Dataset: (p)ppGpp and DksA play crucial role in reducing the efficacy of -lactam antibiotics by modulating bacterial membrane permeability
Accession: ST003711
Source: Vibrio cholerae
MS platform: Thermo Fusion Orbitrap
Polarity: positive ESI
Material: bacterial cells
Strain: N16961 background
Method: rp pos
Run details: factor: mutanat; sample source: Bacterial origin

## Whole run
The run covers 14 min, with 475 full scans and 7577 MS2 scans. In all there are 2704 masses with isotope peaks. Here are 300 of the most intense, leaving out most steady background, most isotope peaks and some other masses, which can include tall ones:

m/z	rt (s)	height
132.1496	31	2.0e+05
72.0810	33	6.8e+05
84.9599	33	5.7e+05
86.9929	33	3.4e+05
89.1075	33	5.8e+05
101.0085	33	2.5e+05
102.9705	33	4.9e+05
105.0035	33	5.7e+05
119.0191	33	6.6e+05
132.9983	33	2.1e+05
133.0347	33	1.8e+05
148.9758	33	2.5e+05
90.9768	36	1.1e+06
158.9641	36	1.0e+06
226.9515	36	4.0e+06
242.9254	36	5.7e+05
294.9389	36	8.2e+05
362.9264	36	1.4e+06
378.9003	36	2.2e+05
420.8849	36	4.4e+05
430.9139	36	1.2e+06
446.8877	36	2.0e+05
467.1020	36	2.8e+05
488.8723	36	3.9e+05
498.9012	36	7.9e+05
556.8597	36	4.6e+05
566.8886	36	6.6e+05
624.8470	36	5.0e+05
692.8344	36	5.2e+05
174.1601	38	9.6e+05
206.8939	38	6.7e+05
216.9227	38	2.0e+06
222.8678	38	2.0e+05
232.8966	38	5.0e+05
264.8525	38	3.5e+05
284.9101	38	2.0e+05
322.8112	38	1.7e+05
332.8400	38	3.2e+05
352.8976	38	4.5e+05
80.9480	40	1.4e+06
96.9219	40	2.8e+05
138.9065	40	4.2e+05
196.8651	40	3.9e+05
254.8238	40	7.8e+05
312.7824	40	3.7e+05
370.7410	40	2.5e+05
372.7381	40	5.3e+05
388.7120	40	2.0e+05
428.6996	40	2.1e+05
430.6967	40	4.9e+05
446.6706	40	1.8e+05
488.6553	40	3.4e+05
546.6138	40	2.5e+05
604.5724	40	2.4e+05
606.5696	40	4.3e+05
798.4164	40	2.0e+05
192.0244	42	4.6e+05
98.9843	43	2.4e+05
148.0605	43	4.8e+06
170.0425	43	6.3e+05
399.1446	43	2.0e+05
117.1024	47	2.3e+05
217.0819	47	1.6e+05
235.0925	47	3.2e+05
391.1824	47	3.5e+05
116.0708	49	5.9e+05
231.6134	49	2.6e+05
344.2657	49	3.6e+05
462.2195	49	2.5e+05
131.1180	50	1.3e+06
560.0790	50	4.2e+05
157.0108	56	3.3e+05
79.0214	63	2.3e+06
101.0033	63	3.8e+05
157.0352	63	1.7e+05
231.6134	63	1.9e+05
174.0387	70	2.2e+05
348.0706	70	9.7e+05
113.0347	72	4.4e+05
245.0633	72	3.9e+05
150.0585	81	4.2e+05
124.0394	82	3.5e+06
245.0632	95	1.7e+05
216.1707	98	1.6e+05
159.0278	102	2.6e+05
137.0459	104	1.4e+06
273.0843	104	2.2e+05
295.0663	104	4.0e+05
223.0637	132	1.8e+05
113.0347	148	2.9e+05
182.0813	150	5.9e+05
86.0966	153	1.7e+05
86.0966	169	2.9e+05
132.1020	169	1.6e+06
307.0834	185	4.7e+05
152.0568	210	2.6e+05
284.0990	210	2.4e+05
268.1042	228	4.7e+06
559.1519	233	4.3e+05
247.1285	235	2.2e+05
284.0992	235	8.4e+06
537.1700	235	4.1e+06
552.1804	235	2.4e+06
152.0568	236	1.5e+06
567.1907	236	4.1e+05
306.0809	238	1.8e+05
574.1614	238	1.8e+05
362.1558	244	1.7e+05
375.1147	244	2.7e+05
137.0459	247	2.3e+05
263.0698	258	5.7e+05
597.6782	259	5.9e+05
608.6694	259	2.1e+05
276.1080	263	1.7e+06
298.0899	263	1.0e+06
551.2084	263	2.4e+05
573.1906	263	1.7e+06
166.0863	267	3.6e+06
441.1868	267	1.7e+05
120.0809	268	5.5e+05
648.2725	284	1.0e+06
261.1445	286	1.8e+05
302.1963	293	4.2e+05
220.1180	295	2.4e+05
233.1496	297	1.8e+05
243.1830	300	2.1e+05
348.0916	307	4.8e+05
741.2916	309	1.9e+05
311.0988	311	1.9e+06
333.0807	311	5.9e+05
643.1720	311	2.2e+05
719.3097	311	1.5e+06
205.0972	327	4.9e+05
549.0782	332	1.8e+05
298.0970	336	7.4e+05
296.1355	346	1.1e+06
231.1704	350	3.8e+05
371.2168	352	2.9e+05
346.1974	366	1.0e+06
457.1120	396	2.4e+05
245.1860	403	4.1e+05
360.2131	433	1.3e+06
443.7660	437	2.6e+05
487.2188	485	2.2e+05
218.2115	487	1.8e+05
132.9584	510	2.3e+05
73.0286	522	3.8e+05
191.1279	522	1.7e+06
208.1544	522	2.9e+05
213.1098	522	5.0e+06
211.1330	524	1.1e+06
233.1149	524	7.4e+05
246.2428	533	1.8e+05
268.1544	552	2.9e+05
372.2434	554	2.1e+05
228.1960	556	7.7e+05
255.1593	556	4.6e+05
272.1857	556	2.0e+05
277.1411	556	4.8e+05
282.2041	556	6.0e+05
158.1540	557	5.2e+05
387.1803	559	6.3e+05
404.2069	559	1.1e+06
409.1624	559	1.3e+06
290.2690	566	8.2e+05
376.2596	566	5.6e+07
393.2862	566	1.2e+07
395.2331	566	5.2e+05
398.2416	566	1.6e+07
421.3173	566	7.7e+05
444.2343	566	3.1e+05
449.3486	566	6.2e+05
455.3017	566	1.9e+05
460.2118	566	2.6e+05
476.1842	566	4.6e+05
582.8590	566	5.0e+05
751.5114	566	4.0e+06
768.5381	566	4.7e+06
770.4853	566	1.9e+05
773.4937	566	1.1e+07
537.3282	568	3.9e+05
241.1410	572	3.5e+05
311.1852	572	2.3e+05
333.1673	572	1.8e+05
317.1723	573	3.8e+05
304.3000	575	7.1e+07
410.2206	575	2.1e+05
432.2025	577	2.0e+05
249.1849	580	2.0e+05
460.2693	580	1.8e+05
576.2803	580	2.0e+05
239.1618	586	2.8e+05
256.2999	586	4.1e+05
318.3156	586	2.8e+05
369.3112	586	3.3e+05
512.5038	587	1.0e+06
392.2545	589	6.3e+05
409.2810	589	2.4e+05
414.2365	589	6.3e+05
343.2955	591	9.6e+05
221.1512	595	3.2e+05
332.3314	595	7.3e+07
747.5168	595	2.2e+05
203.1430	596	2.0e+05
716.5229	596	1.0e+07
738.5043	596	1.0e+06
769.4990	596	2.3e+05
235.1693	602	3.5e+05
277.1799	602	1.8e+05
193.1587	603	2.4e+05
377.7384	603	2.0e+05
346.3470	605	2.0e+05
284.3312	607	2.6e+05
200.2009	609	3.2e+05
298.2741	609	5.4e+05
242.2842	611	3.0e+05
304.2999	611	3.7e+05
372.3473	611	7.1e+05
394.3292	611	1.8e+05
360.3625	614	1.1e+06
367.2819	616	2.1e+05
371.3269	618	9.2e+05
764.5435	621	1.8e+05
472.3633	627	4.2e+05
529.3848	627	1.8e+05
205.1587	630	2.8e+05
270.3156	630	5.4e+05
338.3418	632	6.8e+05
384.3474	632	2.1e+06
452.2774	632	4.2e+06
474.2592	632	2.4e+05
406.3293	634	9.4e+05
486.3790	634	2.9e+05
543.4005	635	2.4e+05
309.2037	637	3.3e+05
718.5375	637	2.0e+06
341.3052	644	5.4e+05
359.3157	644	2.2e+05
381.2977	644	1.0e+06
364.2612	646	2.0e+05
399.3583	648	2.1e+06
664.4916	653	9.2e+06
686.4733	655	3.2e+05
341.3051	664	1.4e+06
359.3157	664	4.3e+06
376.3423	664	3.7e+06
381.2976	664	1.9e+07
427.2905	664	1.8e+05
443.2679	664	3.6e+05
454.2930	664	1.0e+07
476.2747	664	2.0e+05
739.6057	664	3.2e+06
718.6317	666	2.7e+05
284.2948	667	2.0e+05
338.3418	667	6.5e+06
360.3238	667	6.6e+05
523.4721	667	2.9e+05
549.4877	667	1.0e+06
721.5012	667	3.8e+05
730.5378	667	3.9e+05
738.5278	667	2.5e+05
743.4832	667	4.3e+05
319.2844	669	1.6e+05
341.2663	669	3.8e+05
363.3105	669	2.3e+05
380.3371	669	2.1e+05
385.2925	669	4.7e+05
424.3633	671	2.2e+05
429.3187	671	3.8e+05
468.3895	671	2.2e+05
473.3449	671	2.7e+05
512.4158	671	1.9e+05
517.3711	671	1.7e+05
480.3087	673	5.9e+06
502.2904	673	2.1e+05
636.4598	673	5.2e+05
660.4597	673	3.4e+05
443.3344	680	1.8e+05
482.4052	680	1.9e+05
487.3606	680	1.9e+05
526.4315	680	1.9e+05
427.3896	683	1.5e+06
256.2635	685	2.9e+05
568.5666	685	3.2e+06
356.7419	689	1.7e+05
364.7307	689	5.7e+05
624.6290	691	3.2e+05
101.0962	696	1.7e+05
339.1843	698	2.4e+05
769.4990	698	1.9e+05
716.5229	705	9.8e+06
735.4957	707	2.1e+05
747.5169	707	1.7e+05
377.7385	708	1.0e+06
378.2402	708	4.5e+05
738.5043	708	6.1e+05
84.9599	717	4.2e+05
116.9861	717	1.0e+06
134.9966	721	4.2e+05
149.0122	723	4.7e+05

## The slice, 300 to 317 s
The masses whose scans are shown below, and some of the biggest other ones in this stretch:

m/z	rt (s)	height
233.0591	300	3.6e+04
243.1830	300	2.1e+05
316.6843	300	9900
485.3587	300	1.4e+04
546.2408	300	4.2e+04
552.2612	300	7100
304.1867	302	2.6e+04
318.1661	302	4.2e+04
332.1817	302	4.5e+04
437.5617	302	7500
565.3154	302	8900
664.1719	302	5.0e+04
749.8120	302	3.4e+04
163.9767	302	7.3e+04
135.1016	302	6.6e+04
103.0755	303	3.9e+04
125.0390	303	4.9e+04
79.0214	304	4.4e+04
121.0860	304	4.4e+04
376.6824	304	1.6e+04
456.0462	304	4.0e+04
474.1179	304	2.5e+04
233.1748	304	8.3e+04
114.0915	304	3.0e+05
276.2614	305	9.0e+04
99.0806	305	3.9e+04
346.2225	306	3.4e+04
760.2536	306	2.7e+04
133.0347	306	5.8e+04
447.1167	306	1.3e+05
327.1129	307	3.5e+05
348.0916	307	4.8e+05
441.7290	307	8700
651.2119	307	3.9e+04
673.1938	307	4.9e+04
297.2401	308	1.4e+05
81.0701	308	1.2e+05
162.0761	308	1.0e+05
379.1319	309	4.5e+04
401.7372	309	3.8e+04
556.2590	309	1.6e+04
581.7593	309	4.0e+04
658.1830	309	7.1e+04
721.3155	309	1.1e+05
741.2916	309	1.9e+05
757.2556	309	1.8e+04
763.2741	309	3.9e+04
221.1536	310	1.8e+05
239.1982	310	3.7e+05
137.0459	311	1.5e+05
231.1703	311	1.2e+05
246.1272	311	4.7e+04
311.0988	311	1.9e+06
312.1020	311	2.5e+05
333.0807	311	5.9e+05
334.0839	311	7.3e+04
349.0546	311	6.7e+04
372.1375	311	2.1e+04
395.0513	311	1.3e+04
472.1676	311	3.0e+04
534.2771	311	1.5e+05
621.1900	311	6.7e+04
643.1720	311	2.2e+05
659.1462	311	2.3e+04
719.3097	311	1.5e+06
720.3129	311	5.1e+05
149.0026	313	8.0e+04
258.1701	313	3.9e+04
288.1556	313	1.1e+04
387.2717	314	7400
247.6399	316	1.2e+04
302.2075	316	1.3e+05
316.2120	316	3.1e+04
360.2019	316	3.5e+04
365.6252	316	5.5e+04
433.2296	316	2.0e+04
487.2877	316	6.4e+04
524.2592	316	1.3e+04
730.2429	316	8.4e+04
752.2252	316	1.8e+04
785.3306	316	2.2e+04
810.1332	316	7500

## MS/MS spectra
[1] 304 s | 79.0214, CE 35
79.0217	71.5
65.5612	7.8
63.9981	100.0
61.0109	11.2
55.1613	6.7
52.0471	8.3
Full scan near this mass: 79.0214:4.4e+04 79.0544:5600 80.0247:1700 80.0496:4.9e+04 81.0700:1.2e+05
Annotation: Likely Dimethyl sulfoxide, C[S+](C)[O-] or a close isomer (C2H6OS, [M+H]+).
Chance of each structure for C2H6OS [M+H]+: Dimethyl sulfoxide, C[S+](C)[O-] 0.40; 2-Mercaptoethanol, OCCS 0.13; other 0.47
Peak assignments: 61.0109 C2H5S+; 79.0217 C2H7OS+ (precursor)

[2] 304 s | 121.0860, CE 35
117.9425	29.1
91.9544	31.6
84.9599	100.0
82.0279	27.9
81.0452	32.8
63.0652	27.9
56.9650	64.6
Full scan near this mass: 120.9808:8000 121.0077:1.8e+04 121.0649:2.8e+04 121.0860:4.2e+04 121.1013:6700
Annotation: Best ion formula, uncertain: C5H13O3+. Some main peaks are unassigned, so the spectrum may be mixed. The spectrum may be mixed.

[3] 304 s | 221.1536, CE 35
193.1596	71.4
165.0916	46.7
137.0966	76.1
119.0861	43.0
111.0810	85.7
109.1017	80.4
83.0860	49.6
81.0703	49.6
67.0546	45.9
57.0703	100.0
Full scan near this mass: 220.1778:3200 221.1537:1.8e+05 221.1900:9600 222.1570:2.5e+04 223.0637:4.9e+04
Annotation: The ion is C14H21O2+.
Peak assignments: 57.0703 C4H9+; 67.0546 C5H7+; 81.0703 C6H9+; 83.0860 C6H11+; 109.1017 C8H13+; 111.0810 C7H11O+; 119.0861 C9H11+; 137.0966 C9H13O+; 165.0916 C10H13O2+; 193.1596 C13H21O+

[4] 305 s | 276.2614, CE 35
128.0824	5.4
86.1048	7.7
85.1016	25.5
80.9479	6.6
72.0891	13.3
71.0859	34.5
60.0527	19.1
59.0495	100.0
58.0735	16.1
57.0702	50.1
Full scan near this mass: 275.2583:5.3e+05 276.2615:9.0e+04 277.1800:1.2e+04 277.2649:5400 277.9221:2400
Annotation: C16H35O3+; most likely C16H34O3 as [M+H]+. No structure assigned. What was isolated is the M+1 isotope of that ion.

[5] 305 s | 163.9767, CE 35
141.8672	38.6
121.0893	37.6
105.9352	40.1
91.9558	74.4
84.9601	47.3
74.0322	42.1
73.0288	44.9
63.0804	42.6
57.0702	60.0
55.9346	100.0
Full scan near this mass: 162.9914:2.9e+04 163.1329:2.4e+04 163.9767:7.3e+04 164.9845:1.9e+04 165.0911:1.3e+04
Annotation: Likely iron adduct ion: FeC3H8O4+.

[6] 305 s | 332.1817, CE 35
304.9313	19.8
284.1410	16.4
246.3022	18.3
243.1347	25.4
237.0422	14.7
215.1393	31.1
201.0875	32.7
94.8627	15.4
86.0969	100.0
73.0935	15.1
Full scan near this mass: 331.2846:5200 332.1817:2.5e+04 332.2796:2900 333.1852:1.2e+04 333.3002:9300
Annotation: By mass alone: 86.0969 C5H12N+.

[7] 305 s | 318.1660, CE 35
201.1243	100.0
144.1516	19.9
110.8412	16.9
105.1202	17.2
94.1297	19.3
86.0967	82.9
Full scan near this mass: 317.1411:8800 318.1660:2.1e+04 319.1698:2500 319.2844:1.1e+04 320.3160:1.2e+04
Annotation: Best ion formula, uncertain: C13H24N3O6+.
Chance of each structure for C13H23N3O6 [M+H]+: Leu-Asp-Ala, CC(C)CC(N)C(=O)NC(CC(=O)O)C(=O)NC(C)C(=O)O 0.39; Ile-Asp-Ala, CCC(C)C(N)C(=O)NC(CC(=O)O)C(=O)NC(C)C(=O)O 0.06; other 0.55
Peak assignments: 86.0967 C5H12N+; 201.1243 C9H17N2O3+

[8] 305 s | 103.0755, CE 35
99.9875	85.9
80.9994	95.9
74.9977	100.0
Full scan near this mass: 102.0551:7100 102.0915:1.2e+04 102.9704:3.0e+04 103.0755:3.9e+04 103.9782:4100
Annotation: C5H11O2+; most likely C5H10O2 as [M+H]+. No structure assigned. Some main peaks are unassigned, so the spectrum may be mixed.

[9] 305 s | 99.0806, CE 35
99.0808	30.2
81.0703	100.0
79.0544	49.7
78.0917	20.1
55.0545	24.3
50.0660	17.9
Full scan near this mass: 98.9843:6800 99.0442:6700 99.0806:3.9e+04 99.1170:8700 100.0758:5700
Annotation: C6H11O+; most likely C6H10O as [M+H]+. No structure assigned.
Chance of each structure for C6H10O [M+H]+: Cyclohexanone, O=C1CCCCC1 0.10; 5-Hexenal, C=CCCCC=O 0.09; 5-Hexene-2-one, C=CCCC(C)=O 0.08; other 0.73
Peak assignments: 55.0545 C4H7+; 81.0703 C6H9+; 99.0808 C6H11O+ (precursor)

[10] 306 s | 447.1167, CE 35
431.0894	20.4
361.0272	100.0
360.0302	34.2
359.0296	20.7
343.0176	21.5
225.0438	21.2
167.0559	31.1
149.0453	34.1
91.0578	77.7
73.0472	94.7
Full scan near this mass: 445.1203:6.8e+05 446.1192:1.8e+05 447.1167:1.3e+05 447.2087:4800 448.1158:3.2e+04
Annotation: By mass alone: 149.0453 C5H9O5+.

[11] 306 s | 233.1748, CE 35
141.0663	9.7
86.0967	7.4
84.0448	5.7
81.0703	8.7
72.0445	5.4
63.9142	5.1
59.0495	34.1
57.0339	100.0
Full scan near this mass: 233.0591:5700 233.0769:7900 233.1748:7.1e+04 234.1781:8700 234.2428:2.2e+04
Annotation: The ion is C12H25O4+.
Chance of each structure: C=CCOCC(C)OCC(C)OCC(C)O as [M+H]+ 0.05; Tetrapropylene glycol, CC(O)COC(C)COC(C)COC(C)CO as [M+H-H2O]+ 0.05; other 0.90
Peak assignments: 57.0339 C3H5O+; 59.0495 C3H7O+; 81.0703 C6H9+

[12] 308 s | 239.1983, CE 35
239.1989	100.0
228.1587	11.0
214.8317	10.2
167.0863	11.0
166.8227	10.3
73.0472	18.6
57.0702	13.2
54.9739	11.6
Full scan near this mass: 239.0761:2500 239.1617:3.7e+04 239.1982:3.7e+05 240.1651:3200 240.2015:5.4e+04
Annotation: The ion is C13H28NaO2+. Another ion of the same compound would help confirm this.

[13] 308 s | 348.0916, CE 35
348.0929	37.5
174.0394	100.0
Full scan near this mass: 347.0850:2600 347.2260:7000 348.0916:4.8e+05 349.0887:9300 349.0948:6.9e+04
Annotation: Best ion formula, uncertain: C12H15N5NaO6+. Another ion of the same compound would help confirm this.
Peak assignments: 174.0394 C5H5N5NaO+; 348.0929 C12H15N5NaO6+ (precursor)

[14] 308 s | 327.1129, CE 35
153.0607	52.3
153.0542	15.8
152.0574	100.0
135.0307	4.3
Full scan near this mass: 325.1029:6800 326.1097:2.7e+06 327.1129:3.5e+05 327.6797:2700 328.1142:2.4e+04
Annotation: Best ion formula, uncertain: C12H16N5O6+. What was isolated is the M+1 isotope of that ion.

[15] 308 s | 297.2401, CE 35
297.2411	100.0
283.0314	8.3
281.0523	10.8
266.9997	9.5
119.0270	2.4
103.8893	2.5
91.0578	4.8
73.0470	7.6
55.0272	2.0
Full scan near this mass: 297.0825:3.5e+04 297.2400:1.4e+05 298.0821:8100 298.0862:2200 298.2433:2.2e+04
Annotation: The ion is C16H34NaO3+. Another ion of the same compound would help confirm this.

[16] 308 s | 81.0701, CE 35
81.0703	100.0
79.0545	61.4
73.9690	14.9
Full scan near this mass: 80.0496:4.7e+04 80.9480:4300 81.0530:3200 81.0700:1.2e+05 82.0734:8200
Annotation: The ion is C6H9+. A better scan would help confirm this.

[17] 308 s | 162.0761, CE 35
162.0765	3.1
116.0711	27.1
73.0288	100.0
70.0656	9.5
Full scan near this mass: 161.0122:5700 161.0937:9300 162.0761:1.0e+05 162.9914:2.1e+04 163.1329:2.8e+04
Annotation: The ion is C6H12NO4+.
Peak assignments: 70.0656 C4H8N+; 73.0288 C3H5O2+; 116.0711 C5H10NO2+; 162.0765 C6H12NO4+ (precursor)

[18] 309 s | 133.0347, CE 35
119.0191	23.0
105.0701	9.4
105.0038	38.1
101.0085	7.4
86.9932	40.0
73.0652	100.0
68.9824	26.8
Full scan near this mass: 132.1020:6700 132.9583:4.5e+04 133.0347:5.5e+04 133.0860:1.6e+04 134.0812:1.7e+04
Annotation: Likely magnesium adduct ion: MgC3H9O4+. The spectrum may be mixed.

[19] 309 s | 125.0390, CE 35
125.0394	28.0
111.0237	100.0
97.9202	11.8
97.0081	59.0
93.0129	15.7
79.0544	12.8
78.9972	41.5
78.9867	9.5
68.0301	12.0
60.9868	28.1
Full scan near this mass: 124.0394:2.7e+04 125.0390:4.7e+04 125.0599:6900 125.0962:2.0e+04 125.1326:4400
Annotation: Likely aluminium adduct ion: AlC2H10O4+.

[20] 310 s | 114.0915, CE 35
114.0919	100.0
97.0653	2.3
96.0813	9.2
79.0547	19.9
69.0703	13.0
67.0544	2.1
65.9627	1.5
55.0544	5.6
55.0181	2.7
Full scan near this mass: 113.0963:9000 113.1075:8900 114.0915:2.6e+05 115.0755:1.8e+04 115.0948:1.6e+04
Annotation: The ion is C6H12NO+.
Peak assignments: 55.0181 C3H3O+; 55.0544 C4H7+; 67.0544 C5H7+; 69.0703 C5H9+; 79.0547 C6H7+; 96.0813 C6H10N+; 97.0653 C6H9O+; 114.0919 C6H12NO+ (precursor)

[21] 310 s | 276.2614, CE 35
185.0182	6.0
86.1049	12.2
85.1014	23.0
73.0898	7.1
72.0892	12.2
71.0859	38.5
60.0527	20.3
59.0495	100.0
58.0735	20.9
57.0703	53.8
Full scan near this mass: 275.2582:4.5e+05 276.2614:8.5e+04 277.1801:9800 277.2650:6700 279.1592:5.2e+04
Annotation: C16H35O3+; most likely C16H34O3 as [M+H]+. No structure assigned. What was isolated is the M+1 isotope of that ion.

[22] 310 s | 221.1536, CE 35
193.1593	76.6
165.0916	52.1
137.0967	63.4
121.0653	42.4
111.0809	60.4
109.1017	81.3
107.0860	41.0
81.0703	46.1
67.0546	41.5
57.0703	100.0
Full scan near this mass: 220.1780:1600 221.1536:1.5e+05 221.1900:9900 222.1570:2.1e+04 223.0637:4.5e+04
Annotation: The ion is C14H21O2+.
Peak assignments: 57.0703 C4H9+; 67.0546 C5H7+; 81.0703 C6H9+; 107.0860 C8H11+; 109.1017 C8H13+; 111.0809 C7H11O+; 121.0653 C8H9O+; 137.0967 C9H13O+; 165.0916 C10H13O2+; 193.1593 C13H21O+

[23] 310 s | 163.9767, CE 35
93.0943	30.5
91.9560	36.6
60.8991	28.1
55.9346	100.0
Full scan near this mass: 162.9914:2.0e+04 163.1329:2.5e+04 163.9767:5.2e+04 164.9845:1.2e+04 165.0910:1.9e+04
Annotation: Reads as inorganic or metal-containing ion.

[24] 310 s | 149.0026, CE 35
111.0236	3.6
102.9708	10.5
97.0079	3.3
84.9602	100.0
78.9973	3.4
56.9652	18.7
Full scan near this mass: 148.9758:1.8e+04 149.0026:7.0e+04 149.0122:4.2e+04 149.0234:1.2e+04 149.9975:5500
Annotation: Likely calcium adduct ion: CaC5H5N2O+. The spectrum may be mixed.

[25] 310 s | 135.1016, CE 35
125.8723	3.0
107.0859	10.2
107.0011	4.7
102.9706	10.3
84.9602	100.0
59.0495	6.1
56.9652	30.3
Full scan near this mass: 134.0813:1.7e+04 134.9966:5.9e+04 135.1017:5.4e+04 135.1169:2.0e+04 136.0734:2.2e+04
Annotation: Best ion formula, uncertain: C6H15O3+. Some main peaks are unassigned, so the spectrum may be mixed. The spectrum may be mixed.

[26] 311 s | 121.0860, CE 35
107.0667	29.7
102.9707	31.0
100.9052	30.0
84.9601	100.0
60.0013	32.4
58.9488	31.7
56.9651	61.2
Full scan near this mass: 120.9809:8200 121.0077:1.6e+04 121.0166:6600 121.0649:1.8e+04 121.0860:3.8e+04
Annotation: Best ion formula, uncertain: C5H13O3+. A better scan would help confirm this. Some main peaks are unassigned, so the spectrum may be mixed. The spectrum may be mixed.

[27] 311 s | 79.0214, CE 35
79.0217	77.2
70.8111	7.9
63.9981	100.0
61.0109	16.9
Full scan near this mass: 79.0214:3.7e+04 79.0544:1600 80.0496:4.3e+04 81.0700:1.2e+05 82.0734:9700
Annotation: [M+H]+ of C2H6OS: Dimethyl sulfoxide, C[S+](C)[O-].
Chance of each structure for C2H6OS [M+H]+: Dimethyl sulfoxide, C[S+](C)[O-] 0.90; other 0.10
Peak assignments: 61.0109 C2H5S+; 79.0217 C2H7OS+ (precursor)

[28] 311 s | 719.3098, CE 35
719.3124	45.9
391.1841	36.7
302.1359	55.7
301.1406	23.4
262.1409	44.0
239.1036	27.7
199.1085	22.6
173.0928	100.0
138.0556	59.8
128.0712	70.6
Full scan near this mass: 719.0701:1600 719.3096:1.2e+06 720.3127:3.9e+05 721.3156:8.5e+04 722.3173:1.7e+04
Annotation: C29H47N6O15+; most likely C29H46N6O15 as [M+H]+. No structure assigned. Likely class: Carboxylic acids and derivatives.
Chance of each structure: CC(=O)NC1C(O)OC(CO)C(O)C1OC(C)C(=O)NC(C)C(=O)NC(CCC(=O)NC(CCCC(N)C(=O)O)C(=O)NC(C)C(=O)O)C(=O)O as [M+H-H2O]+ 0.06; CC(=O)NC1C2OCC(O2)C(O)C1OC(C)C(=O)NC(C)C(=O)NC(CCC(=O)NC(CCCC(N)C(=O)O)C(=O)NC(C)C(=O)O)C(=O)O as [M+H]+ (in silico) 0.06; CC(=O)NC1C2OCC(O2)C(O)C1OC(C)C(=O)NC(C)C(=O)NC(CCC(=O)O)C(=O)NC(CCCC(N)C(=O)O)C(=O)NC(C)C(=O)O as [M+H]+ 0.03; other 0.85
Peak assignments: 128.0712 C6H10NO2+; 138.0556 C7H8NO2+; 173.0928 C7H13N2O3+; 199.1085 C9H15N2O3+; 239.1036 C11H15N2O4+; 262.1409 C10H20N3O5+; 301.1406 C13H21N2O6+; 302.1359 C12H20N3O6+; 719.3124 C29H47N6O15+ (precursor)

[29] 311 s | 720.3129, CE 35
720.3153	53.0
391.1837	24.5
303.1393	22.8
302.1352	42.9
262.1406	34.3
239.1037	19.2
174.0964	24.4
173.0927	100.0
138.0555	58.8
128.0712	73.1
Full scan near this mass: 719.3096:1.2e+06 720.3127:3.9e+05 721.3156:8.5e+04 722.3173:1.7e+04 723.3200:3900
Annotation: C29H47N6O15+; most likely C29H46N6O15 as [M+H]+. No structure assigned. Likely class: Carboxylic acids and derivatives. What was isolated is the M+1 isotope of that ion.

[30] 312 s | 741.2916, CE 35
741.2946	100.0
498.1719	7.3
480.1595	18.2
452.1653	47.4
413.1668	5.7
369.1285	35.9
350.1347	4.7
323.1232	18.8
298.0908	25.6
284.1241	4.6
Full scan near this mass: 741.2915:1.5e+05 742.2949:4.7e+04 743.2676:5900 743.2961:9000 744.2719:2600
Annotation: Appears at about the same time as scan 28, and together they fit one molecule, C29H46N6O15, as [M+H]+ there and [M+Na]+ here. So this ion is probably C29H46N6NaO15+.
Peak assignments: 298.0908 C11H17NNaO7+; 498.1719 C19H29N3NaO11+; 741.2946 C29H46N6NaO15+ (precursor)

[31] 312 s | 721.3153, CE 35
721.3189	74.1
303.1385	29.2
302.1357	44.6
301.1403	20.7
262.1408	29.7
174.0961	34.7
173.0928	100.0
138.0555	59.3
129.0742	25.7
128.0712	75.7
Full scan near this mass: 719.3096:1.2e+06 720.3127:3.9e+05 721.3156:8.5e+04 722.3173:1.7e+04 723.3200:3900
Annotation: By mass alone: 173.0928 C7H13N2O3+, 138.0555 C7H8NO2+, 128.0712 C6H10NO2+. Tentative formulas, best first: C27H53N4O16S+ 0.30.

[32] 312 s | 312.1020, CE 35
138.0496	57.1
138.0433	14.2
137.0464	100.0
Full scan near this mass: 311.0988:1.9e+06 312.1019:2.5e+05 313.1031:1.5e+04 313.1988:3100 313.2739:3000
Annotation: C12H15N4O6+; most likely C12H14N4O6 as [M+H]+. No structure assigned. What was isolated is the M+1 isotope of that ion.

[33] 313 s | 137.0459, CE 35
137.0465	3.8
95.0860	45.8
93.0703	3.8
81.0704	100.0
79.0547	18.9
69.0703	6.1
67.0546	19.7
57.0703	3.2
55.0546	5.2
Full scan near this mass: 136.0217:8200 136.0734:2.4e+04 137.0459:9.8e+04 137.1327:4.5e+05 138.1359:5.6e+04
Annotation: C5H5N4O+; most likely C5H4N4O as [M+H]+. No structure assigned. Some main peaks are unassigned, so the spectrum may be mixed. The spectrum may be mixed.

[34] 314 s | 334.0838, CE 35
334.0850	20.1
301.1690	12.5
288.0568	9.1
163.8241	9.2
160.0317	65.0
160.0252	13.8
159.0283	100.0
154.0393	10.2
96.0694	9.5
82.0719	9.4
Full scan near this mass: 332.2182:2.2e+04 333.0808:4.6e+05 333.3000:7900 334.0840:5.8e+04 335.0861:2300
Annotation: The ion is C12H14N4NaO6+. What was isolated is the M+1 isotope of that ion.

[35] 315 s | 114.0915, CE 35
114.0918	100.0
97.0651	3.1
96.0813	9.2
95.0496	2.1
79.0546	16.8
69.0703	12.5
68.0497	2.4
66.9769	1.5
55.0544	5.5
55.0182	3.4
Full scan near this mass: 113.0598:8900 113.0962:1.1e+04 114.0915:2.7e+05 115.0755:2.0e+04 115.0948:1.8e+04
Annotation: The ion is C6H12NO+.
Peak assignments: 55.0182 C3H3O+; 55.0544 C4H7+; 68.0497 C4H6N+; 69.0703 C5H9+; 79.0546 C6H7+; 96.0813 C6H10N+; 97.0651 C6H9O+; 114.0918 C6H12NO+ (precursor)

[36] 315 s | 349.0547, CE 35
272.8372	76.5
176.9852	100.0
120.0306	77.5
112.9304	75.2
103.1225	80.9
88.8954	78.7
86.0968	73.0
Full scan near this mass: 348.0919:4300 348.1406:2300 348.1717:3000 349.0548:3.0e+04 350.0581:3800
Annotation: The ion is C12H14KN4O6+. Another ion of the same compound would help confirm this. Some main peaks are unassigned, so the spectrum may be mixed.

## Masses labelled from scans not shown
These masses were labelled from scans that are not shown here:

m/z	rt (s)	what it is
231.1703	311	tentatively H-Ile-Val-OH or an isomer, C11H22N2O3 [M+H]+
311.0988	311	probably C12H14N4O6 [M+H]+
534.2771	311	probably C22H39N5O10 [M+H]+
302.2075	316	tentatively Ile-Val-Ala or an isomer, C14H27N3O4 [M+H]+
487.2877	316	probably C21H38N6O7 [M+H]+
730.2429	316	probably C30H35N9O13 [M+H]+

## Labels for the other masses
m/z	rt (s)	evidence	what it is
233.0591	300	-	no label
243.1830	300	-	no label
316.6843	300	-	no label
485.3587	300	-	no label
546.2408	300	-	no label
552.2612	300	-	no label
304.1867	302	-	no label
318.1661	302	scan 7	tentatively C13H24N3O6+
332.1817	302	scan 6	no label
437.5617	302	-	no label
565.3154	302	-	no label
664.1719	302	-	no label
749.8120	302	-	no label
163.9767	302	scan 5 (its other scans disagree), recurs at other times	probably an iron adduct ion (perhaps background, or a peak's tail)
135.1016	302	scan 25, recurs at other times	tentatively C6H15O3+ (the spectrum may be mixed) (perhaps background, or a peak's tail)
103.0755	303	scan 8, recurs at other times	probably C5H10O2 [M+H]+ (the spectrum may be mixed) (perhaps background, or a peak's tail)
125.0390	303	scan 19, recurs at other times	probably an aluminium adduct ion (perhaps background, or a peak's tail)
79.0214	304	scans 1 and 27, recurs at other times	likely Dimethyl sulfoxide or an isomer, C2H6OS [M+H]+, usually a lab contaminant (perhaps background, or a peak's tail)
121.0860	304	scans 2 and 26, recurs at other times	tentatively C5H13O3+ (the spectrum may be mixed) (perhaps background, or a peak's tail)
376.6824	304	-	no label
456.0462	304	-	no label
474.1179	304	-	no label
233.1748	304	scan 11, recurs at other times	C12H25O4+ (perhaps background, or a peak's tail)
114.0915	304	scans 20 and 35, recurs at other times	C6H12NO+ (perhaps background, or a peak's tail)
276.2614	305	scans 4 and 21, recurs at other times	perhaps an isotope peak of C16H35O3+ (perhaps background, or a peak's tail)
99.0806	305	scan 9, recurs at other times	probably C6H10O [M+H]+ (perhaps background, or a peak's tail)
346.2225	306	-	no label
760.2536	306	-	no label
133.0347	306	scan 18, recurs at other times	probably a magnesium adduct ion (perhaps background, or a peak's tail)
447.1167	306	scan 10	no label
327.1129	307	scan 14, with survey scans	probably an isotope peak of 326.1097
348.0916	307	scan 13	tentatively C12H15N5NaO6+, which with 651.2119 and 673.1938 fits [M+Na]+ of C12H15N5O6
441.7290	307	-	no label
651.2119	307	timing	probably [2M+H]+ of the molecule that gives 348.0916 (tentatively C12H15N5O6)
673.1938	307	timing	probably [2M+Na]+ of the molecule that gives 348.0916 (tentatively C12H15N5O6)
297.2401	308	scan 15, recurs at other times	probably C16H34NaO3+ (perhaps background, or a peak's tail)
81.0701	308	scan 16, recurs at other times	probably C6H9+ (perhaps background, or a peak's tail)
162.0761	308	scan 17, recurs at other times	C6H12NO4+ (perhaps background, or a peak's tail)
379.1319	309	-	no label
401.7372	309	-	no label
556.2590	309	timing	probably [M+Na]+ of the molecule that gives 534.2771 (C22H39N5O10)
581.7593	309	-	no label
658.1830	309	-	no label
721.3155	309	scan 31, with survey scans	probably an isotope peak of 719.3097
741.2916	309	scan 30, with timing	probably [M+Na]+ of the molecule that gives 719.3097 (C29H46N6O15)
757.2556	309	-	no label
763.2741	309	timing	probably [M+2Na-H]+ of the molecule that gives 719.3097 (C29H46N6O15)
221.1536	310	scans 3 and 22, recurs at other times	C14H21O2+ (perhaps background, or a peak's tail)
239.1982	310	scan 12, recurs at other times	probably C13H28NaO2+ (perhaps background, or a peak's tail)
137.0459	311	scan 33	probably C5H4N4O [M+H]+ (the spectrum may be mixed)
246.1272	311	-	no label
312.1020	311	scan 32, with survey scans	probably an isotope peak of 311.0988
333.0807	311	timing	probably [M+Na]+ of the molecule that gives 311.0988 (C12H14N4O6)
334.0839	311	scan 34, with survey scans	probably an isotope peak of 333.0807
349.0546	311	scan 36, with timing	probably [M+K]+ of the molecule that gives 311.0988 (C12H14N4O6)
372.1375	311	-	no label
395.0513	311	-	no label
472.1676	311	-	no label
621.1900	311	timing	probably [2M+H]+ of the molecule that gives 311.0988 (C12H14N4O6)
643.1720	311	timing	probably [2M+Na]+ of the molecule that gives 311.0988 (C12H14N4O6)
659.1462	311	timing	probably [2M+K]+ of the molecule that gives 311.0988 (C12H14N4O6)
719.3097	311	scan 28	probably C29H46N6O15 [M+H]+
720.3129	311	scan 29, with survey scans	probably an isotope peak of 719.3097
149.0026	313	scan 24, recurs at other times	probably a calcium adduct ion (perhaps background, or a peak's tail)
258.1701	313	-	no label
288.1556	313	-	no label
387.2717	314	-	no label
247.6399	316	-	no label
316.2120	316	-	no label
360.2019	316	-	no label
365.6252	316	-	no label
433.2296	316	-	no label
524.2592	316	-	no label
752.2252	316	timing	probably [M+Na]+ of the molecule that gives 730.2429 (C30H35N9O13)
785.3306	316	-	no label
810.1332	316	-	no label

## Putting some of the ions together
- At 307 s, 3 masses probably come from one molecule, C12H15N5O6: 348.0916 [M+Na]+, 651.2119 [2M+H]+ and 673.1938 [2M+Na]+.
- At 311 s, 3 masses probably come from one molecule, C29H46N6O15: 719.3097 [M+H]+, 741.2916 [M+Na]+ and 763.2741 [M+2Na-H]+.
- At 311 s, 6 masses probably come from one molecule, C12H14N4O6: 311.0988 [M+H]+, 333.0807 [M+Na]+, 349.0546 [M+K]+, 621.1900 [2M+H]+, 643.1720 [2M+Na]+ and 659.1462 [2M+K]+.
- At 311 s, 2 masses probably come from one molecule, C22H39N5O10: 534.2771 [M+H]+ and 556.2590 [M+Na]+.
- At 316 s, 2 masses probably come from one molecule, C30H35N9O13: 730.2429 [M+H]+ and 752.2252 [M+Na]+.